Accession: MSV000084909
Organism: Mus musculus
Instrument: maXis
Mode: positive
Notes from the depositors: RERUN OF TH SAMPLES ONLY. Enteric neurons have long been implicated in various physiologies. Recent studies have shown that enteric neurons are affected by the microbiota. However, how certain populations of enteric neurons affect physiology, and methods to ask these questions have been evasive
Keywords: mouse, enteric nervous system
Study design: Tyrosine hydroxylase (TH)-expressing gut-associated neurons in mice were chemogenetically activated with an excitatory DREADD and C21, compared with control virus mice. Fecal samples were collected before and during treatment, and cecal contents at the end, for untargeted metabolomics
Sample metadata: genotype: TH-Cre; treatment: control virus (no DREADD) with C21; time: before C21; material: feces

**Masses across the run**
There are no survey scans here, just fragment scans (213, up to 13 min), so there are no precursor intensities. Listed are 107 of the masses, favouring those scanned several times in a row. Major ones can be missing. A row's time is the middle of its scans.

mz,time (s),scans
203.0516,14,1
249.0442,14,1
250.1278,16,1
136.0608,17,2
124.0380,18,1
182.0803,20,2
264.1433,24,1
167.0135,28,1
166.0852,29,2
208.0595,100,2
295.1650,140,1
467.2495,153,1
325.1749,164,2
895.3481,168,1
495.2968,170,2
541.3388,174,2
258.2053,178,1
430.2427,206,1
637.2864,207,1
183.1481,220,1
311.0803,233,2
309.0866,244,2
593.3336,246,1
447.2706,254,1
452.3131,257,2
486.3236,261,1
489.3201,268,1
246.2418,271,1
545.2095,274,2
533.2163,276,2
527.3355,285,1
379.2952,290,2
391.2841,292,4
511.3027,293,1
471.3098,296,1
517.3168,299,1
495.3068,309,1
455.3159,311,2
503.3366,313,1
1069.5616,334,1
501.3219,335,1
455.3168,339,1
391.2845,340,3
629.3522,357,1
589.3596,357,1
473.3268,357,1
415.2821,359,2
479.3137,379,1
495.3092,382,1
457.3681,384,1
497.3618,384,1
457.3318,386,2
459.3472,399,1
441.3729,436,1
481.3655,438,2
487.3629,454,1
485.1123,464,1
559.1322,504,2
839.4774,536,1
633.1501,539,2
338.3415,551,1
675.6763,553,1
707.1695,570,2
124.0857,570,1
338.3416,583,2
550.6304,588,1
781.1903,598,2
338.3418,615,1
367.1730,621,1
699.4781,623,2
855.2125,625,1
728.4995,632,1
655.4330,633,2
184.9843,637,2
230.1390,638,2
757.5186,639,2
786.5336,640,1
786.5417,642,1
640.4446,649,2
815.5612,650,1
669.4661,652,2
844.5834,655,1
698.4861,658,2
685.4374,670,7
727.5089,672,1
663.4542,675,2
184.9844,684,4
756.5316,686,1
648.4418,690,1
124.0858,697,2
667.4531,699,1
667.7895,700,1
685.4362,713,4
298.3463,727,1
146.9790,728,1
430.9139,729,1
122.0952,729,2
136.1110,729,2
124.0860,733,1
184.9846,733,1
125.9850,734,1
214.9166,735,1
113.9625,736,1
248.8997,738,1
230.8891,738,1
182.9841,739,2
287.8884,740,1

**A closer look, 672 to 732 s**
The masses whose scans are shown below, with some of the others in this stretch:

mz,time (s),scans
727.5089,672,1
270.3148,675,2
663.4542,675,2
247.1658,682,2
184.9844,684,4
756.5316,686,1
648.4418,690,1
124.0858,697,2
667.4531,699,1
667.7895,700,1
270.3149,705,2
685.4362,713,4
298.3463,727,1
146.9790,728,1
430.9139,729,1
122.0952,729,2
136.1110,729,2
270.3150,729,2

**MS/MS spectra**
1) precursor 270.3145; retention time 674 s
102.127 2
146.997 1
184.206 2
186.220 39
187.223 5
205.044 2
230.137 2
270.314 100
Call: Ion formula C18H40N+; adduct and structure open. Estimated probability 1.00.
Peak assignments: 102.127: C6H16N+; 184.206: C12H26N+; 186.220: C12H28N+; 270.314: precursor

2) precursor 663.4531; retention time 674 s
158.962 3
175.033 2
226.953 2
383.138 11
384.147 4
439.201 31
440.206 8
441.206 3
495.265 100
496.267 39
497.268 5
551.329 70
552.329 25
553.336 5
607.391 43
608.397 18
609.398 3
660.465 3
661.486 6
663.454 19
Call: Tris(2,4-di-tert-butylphenyl)phosphate, C42H63O4P, [M+H]+, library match (level 2). SMILES CC(C)(C)c1cc(C(C)(C)C)ccc1OP(=O)(Oc1ccc(C(C)(C)C)cc1C(C)(C)C)Oc1ccc(C(C)(C)C)cc1C(C)(C)C.
Peak assignments: 383.138: C22H24O4P+; 439.201: C26H32O4P+; 495.265: C30H40O4P+; 663.454: precursor

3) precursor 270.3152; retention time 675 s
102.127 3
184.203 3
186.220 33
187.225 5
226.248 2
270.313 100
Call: Ion formula C18H40N+; adduct and structure open. Estimated probability 1.00. Likely class: Organonitrogen compounds.
Peak assignments: 102.127: C6H16N+; 184.203: C12H26N+; 186.220: C12H28N+; 270.313: precursor

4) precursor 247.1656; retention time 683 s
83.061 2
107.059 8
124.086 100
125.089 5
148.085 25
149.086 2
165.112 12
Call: Tentative composition C12H19N6+. Estimated probability 0.74.
Peak assignments: 107.059: C6H7N2+; 124.086: C6H10N3+; 148.085: C8H10N3+; 165.112: C8H13N4+

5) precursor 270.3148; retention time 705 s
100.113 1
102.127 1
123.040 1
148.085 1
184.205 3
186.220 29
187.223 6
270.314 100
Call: Ion formula C18H40N+; adduct and structure open. Estimated probability 1.00.
Peak assignments: 184.205: C12H26N+; 186.220: C12H28N+; 270.314: precursor

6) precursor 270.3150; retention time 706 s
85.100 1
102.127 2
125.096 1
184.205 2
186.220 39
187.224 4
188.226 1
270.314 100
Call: Ion formula C18H40N+; adduct and structure open. Estimated probability 1.00.
Peak assignments: 102.127: C6H16N+; 184.205: C12H26N+; 186.220: C12H28N+; 270.314: precursor

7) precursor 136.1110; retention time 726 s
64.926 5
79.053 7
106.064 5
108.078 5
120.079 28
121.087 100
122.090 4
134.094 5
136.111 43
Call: Ion formula C9H14N+; adduct and structure open. Estimated probability 0.92.
Peak assignments: 79.053: C6H7+; 106.064: C7H8N+; 120.079: C8H10N+; 136.111: precursor

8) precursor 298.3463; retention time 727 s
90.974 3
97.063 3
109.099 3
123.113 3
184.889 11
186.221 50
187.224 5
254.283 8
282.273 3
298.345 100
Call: Ion formula C20H44N+; adduct and structure open. Estimated probability 0.97.
Peak assignments: 186.221: C12H28N+; 254.283: C17H36N+; 298.345: precursor

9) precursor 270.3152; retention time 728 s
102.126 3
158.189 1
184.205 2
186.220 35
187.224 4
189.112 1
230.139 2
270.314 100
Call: Ion formula C18H40N+; adduct and structure open. Estimated probability 1.00. Likely class: Organonitrogen compounds.
Peak assignments: 102.126: C6H16N+; 184.205: C12H26N+; 186.220: C12H28N+; 270.314: precursor

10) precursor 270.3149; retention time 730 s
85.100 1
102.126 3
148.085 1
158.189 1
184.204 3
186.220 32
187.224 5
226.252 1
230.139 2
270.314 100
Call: Ion formula C18H40N+; adduct and structure open. Estimated probability 1.00.
Peak assignments: 102.126: C6H16N+; 184.204: C12H26N+; 186.220: C12H28N+; 270.314: precursor

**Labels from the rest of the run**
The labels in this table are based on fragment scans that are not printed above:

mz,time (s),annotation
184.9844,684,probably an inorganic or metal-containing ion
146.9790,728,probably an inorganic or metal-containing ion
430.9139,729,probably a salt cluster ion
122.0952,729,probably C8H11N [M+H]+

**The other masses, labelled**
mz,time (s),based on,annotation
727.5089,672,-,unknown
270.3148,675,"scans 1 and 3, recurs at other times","C18H40N+ (perhaps background, or a peak's tail)"
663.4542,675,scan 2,"putatively Tris(2,4-di-tert-butylphenyl)phosphate, C42H63O4P [M+H]+, usually a lab contaminant"
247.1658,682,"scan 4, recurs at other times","tentatively C12H19N6+ (perhaps background, or a peak's tail)"
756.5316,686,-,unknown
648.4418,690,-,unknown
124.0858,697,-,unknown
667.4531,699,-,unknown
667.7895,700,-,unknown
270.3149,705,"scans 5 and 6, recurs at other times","C18H40N+ (perhaps background, or a peak's tail)"
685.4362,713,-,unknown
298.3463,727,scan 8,C20H44N+
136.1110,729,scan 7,C9H14N+
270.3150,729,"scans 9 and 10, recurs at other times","C18H40N+ (perhaps background, or a peak's tail)"